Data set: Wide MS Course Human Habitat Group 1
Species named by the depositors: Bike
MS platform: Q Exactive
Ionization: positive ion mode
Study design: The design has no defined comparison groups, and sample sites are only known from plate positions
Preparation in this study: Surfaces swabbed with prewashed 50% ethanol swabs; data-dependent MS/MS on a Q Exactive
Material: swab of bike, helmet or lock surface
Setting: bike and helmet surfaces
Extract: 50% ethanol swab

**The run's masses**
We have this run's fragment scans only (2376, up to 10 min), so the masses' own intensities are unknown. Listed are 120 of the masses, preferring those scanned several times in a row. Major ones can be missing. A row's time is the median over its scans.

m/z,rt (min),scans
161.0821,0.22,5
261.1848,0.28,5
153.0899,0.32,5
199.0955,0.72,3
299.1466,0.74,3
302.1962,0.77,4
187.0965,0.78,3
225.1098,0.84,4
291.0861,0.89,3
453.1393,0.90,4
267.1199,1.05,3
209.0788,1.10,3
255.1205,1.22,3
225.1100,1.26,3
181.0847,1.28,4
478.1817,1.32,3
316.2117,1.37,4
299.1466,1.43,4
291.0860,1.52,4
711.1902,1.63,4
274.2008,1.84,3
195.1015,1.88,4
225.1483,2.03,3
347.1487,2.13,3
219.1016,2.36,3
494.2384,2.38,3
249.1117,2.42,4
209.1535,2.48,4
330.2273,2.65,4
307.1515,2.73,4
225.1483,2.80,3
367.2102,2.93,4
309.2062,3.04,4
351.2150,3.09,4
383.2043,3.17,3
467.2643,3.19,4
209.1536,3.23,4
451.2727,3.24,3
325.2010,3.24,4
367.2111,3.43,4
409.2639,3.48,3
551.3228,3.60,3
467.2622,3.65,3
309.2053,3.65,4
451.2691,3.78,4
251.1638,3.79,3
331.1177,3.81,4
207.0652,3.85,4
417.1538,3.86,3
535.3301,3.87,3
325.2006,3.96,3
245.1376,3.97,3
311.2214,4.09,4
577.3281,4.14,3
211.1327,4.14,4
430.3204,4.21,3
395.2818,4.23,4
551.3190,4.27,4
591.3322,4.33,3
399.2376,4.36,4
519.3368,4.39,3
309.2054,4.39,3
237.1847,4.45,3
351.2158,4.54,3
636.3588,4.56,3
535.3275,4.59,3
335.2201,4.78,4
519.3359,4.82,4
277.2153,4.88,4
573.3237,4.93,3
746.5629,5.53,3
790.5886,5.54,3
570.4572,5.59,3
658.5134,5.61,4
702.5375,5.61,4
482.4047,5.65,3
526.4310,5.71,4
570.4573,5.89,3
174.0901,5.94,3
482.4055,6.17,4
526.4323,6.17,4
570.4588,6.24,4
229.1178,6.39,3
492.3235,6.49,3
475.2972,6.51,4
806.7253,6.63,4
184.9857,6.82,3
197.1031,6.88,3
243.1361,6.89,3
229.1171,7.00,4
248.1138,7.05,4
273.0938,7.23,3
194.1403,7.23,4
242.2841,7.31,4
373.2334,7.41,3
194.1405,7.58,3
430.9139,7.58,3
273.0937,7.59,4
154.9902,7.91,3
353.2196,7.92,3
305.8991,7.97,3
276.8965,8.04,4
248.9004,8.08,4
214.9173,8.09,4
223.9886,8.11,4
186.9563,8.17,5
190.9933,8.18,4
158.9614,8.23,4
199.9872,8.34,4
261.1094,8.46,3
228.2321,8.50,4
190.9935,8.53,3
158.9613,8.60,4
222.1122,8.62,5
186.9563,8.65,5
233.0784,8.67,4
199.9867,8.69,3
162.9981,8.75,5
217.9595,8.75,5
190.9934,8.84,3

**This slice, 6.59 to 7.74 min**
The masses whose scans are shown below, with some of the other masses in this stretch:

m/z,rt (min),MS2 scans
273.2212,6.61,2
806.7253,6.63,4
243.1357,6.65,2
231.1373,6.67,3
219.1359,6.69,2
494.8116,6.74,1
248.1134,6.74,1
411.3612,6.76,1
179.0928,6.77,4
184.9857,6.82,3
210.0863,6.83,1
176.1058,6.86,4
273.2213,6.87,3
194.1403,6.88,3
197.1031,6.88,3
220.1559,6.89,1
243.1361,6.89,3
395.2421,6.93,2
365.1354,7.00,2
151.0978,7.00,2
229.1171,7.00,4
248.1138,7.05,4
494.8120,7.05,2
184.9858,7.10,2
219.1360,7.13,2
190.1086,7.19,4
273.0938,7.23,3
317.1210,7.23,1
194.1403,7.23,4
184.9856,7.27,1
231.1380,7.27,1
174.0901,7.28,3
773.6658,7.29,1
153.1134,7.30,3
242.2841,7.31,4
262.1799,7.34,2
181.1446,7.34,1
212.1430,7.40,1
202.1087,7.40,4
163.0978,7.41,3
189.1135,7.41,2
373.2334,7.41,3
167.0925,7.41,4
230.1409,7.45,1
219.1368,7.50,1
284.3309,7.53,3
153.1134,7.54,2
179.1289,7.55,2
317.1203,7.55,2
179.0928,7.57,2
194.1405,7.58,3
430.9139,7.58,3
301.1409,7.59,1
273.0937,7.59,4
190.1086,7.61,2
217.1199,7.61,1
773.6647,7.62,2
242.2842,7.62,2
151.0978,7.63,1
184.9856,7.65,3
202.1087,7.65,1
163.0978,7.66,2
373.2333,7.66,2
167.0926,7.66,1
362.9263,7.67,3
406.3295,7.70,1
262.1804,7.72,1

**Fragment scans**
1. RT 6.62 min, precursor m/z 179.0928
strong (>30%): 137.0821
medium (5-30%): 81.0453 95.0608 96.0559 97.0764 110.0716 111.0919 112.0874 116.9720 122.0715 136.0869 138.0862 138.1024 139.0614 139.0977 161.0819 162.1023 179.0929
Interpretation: Neutral losses: C2H2O to 137.0821, HNCO to 136.0869. Fragment formulas: 137.0821 C6H9N4+, 95.0608 C5H7N2+. Likely formula C8H10N4O ([M+H]+, ion C8H11N4O+). Confidence 0.83.

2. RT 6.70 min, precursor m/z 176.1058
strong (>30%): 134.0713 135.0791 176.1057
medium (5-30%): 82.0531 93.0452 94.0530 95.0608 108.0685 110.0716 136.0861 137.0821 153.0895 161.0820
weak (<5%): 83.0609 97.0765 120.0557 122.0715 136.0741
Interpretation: Small ions: 161.0820 C8H9N4+, 137.0821 C6H9N4+, 134.0713 C7H8N3+, 110.0716 C5H8N3+. No formula scored well. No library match.

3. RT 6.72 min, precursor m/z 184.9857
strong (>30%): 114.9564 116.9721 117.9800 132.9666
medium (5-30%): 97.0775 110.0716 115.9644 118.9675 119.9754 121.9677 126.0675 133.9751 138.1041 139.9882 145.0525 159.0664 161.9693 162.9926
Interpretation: Likely inorganic or metal-containing ion. Confidence 0.80.

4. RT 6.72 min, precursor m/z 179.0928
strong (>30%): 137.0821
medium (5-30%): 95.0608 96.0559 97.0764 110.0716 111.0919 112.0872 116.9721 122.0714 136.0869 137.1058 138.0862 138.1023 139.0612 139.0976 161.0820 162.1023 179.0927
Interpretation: Neutral losses: C2H2O to 137.0821, HNCO to 136.0869. Assigned ions: 137.0821 C6H9N4+, 136.0869 C7H10N3+, 95.0608 C5H7N2+. Likely formula C8H10N4O ([M+H]+, ion C8H11N4O+). Confidence 0.83.

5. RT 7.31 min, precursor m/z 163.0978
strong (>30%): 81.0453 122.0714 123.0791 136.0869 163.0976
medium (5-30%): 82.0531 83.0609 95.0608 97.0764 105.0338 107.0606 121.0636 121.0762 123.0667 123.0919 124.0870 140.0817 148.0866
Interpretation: Assigned ions: 136.0869 C7H10N3+, 122.0714 C6H8N3+. Ion formula C8H11N4+; adduct and structure open. Confidence 1.00.

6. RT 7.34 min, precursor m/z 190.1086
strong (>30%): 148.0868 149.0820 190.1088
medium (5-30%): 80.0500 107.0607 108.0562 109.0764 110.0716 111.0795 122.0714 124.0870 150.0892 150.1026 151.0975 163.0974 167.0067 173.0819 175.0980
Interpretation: Ion formula C9H12N5+; adduct and structure open. Confidence 0.97.

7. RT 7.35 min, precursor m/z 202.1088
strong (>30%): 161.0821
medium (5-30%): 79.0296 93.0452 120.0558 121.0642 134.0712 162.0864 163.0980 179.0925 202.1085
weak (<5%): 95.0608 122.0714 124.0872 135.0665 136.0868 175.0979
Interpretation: Fragment formulas: 161.0821 C8H9N4+, 134.0712 C7H8N3+, 120.0558 C6H6N3+, 93.0452 C5H5N2+. Ion formula C10H12N5+; adduct and structure open. Confidence 0.99.

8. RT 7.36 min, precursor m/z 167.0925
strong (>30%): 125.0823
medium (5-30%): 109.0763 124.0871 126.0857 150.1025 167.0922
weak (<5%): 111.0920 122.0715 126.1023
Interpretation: Likely formula C7H10N4O ([M+H]+, ion C7H11N4O+). Confidence 0.95.
Chance of each structure for C7H10N4O [M+H]+: 6% CC(=O)Nc1nc(C)nc(C)n1 (in silico); 5% CC(=O)Nc1nnc(C)c(C)n1 (in silico); 4% N-[6-(methylamino)pyrimidin-4-yl]acetamide, CNc1cc(NC(C)=O)ncn1; 85% something else

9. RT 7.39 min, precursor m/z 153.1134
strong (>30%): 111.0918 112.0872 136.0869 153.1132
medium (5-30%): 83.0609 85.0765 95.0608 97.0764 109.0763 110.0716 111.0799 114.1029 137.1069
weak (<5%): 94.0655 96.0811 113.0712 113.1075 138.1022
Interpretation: Assigned product ions: 136.0869 C7H10N3+, 112.0872 C5H10N3+, 111.0918 C6H11N2+. Ion formula C7H13N4+; adduct and structure open. Confidence 1.00.

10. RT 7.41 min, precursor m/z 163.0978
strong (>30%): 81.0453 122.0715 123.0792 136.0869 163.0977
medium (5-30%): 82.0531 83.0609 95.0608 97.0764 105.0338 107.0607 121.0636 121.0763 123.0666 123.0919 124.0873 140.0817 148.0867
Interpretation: Assigned product ions: 136.0869 C7H10N3+, 124.0873 C6H10N3+, 122.0715 C6H8N3+, 95.0608 C5H7N2+, 83.0609 C4H7N2+, 81.0453 C4H5N2+. Ion formula C8H11N4+; adduct and structure open. Confidence 1.00.

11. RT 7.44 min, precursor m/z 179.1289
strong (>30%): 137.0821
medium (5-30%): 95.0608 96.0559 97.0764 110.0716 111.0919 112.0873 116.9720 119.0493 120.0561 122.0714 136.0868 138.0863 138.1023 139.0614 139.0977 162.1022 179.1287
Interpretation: Fragment formulas: 138.1023 C7H12N3+, 137.0821 C6H9N4+, 95.0608 C5H7N2+. Ion formula C9H15N4+; adduct and structure open. Confidence 0.99.

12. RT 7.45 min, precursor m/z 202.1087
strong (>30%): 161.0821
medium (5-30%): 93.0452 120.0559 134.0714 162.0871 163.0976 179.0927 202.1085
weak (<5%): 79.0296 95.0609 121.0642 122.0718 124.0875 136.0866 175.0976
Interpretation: Assigned ions: 163.0976 C8H11N4+, 161.0821 C8H9N4+, 134.0714 C7H8N3+, 120.0559 C6H6N3+, 93.0452 C5H5N2+, 79.0296 C4H3N2+. Ion formula C10H12N5+; adduct and structure open. Confidence 0.99.

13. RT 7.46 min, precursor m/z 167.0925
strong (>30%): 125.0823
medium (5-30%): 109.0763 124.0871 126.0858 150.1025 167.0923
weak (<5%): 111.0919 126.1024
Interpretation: Assigned ions: 125.0823 C5H9N4+, 124.0871 C6H10N3+. Likely formula C7H10N4O ([M+H]+, ion C7H11N4O+). Confidence 0.95. Class: Organonitrogen compounds.
Chance of each structure for C7H10N4O [M+H]+: 6% CC(=O)Nc1nc(C)nc(C)n1 (in silico); 5% CC(=O)Nc1nnc(C)c(C)n1 (in silico); 4% N-[6-(methylamino)pyrimidin-4-yl]acetamide, CNc1cc(NC(C)=O)ncn1; 85% something else

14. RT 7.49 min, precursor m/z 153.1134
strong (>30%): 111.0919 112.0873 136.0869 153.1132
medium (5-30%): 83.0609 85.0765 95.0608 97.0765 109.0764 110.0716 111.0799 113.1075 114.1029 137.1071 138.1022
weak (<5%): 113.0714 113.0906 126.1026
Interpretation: Fragments: 112.0873 C5H10N3+, 111.0919 C6H11N2+. Ion formula C7H13N4+; adduct and structure open. Confidence 1.00.

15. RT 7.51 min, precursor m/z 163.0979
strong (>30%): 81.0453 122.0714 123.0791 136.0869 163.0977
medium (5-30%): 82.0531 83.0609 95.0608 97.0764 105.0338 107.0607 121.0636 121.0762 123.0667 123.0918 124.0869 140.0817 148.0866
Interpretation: Assigned product ions: 136.0869 C7H10N3+, 124.0869 C6H10N3+, 122.0714 C6H8N3+, 95.0608 C5H7N2+, 83.0609 C4H7N2+, 81.0453 C4H5N2+. Ion formula C8H11N4+; adduct and structure open. Confidence 1.00.

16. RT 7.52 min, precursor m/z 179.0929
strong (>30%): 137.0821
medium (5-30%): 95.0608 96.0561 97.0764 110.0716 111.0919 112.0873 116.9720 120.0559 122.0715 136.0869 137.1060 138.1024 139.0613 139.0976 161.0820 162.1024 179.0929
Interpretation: Fragment formulas: 137.0821 C6H9N4+, 95.0608 C5H7N2+. Ion formula C8H11N4O+; adduct and structure open. Confidence 0.96.

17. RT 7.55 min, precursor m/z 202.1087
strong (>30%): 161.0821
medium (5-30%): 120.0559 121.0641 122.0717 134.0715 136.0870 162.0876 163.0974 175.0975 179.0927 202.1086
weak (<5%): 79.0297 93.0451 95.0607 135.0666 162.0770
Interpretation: Fragment formulas: 161.0821 C8H9N4+, 120.0559 C6H6N3+. Ion formula C10H12N5+; adduct and structure open. Confidence 0.99.

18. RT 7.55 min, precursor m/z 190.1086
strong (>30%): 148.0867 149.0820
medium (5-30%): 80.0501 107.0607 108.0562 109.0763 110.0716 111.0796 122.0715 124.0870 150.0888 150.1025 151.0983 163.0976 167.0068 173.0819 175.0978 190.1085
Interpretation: Fragment formulas: 149.0820 C7H9N4+, 148.0867 C8H10N3+, 110.0716 C5H8N3+, 107.0607 C6H7N2+. Ion formula C9H12N5+; adduct and structure open. Confidence 0.97.

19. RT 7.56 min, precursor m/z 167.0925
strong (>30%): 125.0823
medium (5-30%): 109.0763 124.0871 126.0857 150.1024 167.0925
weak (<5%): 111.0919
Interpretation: Fragments: 125.0823 C5H9N4+, 124.0871 C6H10N3+, 109.0763 C6H9N2+. Likely formula C7H10N4O ([M+H]+, ion C7H11N4O+). Confidence 0.95. Class: Organonitrogen compounds.
Chance of each structure for C7H10N4O [M+H]+: 6% CC(=O)Nc1nc(C)nc(C)n1 (in silico); 5% CC(=O)Nc1nnc(C)c(C)n1 (in silico); 4% N-[6-(methylamino)pyrimidin-4-yl]acetamide, CNc1cc(NC(C)=O)ncn1; 85% something else

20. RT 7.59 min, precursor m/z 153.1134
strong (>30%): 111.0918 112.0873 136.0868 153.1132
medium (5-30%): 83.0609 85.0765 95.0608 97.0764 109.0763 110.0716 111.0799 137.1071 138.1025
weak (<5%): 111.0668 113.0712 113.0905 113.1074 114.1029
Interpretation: Fragment formulas: 136.0868 C7H10N3+, 112.0873 C5H10N3+, 111.0918 C6H11N2+. Ion formula C7H13N4+; adduct and structure open. Confidence 1.00.

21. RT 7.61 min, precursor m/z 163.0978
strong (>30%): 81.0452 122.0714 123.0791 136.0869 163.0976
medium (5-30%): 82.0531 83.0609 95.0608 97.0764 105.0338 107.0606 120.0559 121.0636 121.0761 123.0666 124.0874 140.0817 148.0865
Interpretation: Peaks explained: 136.0869 C7H10N3+, 122.0714 C6H8N3+, 83.0609 C4H7N2+, 81.0452 C4H5N2+. Ion formula C8H11N4+; adduct and structure open. Confidence 1.00.

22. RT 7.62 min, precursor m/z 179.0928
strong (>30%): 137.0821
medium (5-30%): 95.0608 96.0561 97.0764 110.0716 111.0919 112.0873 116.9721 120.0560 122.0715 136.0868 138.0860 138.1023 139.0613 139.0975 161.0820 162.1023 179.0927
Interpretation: Peaks explained: 137.0821 C6H9N4+, 136.0868 C7H10N3+, 112.0873 C5H10N3+, 110.0716 C5H8N3+, 97.0764 C5H9N2+, 95.0608 C5H7N2+. Ion formula C8H11N4O+; adduct and structure open. Confidence 0.96.

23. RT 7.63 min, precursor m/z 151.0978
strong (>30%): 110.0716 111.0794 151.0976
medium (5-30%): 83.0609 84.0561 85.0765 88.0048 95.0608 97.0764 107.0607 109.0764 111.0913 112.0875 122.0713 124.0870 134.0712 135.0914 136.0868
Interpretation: Fragments: 134.0712 C7H8N3+, 124.0870 C6H10N3+, 112.0875 C5H10N3+, 111.0913 C6H11N2+, 110.0716 C5H8N3+, 109.0764 C6H9N2+. Ion formula C7H11N4+; adduct and structure open. Confidence 0.99.

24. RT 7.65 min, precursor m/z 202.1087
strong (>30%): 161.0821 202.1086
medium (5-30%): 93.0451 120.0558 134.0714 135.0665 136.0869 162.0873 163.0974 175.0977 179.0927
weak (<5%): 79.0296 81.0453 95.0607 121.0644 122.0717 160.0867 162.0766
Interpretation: Assigned ions: 161.0821 C8H9N4+, 134.0714 C7H8N3+, 120.0558 C6H6N3+. Ion formula C10H12N5+; adduct and structure open. Confidence 0.99.

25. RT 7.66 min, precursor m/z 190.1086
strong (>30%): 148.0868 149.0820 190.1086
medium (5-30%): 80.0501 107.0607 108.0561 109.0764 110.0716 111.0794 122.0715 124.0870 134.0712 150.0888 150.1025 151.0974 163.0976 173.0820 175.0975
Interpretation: Fragment formulas: 149.0820 C7H9N4+, 148.0868 C8H10N3+. Ion formula C9H12N5+; adduct and structure open. Confidence 0.97.

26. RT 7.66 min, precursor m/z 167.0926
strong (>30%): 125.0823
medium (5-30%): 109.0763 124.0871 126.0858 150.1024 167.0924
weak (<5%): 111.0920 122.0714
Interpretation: Fragment formulas: 125.0823 C5H9N4+, 124.0871 C6H10N3+, 109.0763 C6H9N2+. Likely formula C7H10N4O ([M+H]+, ion C7H11N4O+). Confidence 0.95.
Chance of each structure for C7H10N4O [M+H]+: 6% CC(=O)Nc1nc(C)nc(C)n1 (in silico); 5% CC(=O)Nc1nnc(C)c(C)n1 (in silico); 4% N-[6-(methylamino)pyrimidin-4-yl]acetamide, CNc1cc(NC(C)=O)ncn1; 85% something else

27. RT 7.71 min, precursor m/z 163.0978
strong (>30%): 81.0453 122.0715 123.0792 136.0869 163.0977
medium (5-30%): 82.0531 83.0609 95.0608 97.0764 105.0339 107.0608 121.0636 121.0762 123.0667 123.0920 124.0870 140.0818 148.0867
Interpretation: Assigned product ions: 136.0869 C7H10N3+, 122.0715 C6H8N3+. Ion formula C8H11N4+; adduct and structure open. Confidence 1.00.

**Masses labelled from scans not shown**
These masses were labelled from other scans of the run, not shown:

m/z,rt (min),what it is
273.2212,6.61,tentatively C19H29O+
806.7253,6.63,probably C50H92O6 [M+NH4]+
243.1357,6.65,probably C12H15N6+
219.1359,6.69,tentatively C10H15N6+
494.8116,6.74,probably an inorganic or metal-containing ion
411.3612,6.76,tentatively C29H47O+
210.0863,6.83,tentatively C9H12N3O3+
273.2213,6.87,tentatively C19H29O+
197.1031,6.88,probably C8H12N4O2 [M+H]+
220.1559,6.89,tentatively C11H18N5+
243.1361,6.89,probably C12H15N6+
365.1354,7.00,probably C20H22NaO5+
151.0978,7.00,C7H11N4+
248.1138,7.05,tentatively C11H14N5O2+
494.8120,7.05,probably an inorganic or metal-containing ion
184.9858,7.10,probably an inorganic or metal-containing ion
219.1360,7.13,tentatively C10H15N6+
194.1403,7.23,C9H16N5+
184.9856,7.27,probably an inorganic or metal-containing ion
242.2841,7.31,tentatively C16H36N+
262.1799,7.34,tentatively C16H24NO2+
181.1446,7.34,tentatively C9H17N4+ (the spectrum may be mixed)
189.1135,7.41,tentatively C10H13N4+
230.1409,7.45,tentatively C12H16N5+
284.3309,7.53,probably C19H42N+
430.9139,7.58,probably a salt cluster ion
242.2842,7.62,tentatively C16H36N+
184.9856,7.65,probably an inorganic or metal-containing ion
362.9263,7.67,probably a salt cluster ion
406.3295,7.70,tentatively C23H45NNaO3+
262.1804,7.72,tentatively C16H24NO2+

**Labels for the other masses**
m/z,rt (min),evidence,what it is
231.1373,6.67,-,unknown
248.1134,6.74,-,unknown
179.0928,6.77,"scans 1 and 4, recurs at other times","probably C8H10N4O [M+H]+ (perhaps background, or a peak's tail)"
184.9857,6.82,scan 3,probably an inorganic or metal-containing ion
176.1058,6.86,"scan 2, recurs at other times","unknown (perhaps background, or a peak's tail)"
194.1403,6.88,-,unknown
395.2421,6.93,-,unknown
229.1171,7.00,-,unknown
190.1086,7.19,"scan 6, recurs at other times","C9H12N5+ (perhaps background, or a peak's tail)"
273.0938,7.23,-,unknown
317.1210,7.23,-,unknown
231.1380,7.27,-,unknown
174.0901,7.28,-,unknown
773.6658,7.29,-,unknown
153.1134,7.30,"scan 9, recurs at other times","C7H13N4+ (perhaps background, or a peak's tail)"
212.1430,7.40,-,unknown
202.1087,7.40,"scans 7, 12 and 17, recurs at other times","C10H12N5+ (perhaps background, or a peak's tail)"
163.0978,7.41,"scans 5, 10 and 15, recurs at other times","C8H11N4+ (perhaps background, or a peak's tail)"
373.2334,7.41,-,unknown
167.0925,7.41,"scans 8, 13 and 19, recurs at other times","probably C7H10N4O [M+H]+ (perhaps background, or a peak's tail)"
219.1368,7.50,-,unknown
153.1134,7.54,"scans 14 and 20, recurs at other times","C7H13N4+ (perhaps background, or a peak's tail)"
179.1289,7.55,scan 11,C9H15N4+
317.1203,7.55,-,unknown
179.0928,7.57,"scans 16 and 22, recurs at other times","C8H11N4O+ (perhaps background, or a peak's tail)"
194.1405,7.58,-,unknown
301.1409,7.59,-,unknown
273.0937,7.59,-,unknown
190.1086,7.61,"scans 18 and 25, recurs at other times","C9H12N5+ (perhaps background, or a peak's tail)"
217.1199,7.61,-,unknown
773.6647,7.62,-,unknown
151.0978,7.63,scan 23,C7H11N4+
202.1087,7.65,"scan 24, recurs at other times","C10H12N5+ (perhaps background, or a peak's tail)"
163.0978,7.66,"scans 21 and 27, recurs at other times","C8H11N4+ (perhaps background, or a peak's tail)"
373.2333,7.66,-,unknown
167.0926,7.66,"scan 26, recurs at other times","probably C7H10N4O [M+H]+ (perhaps background, or a peak's tail)"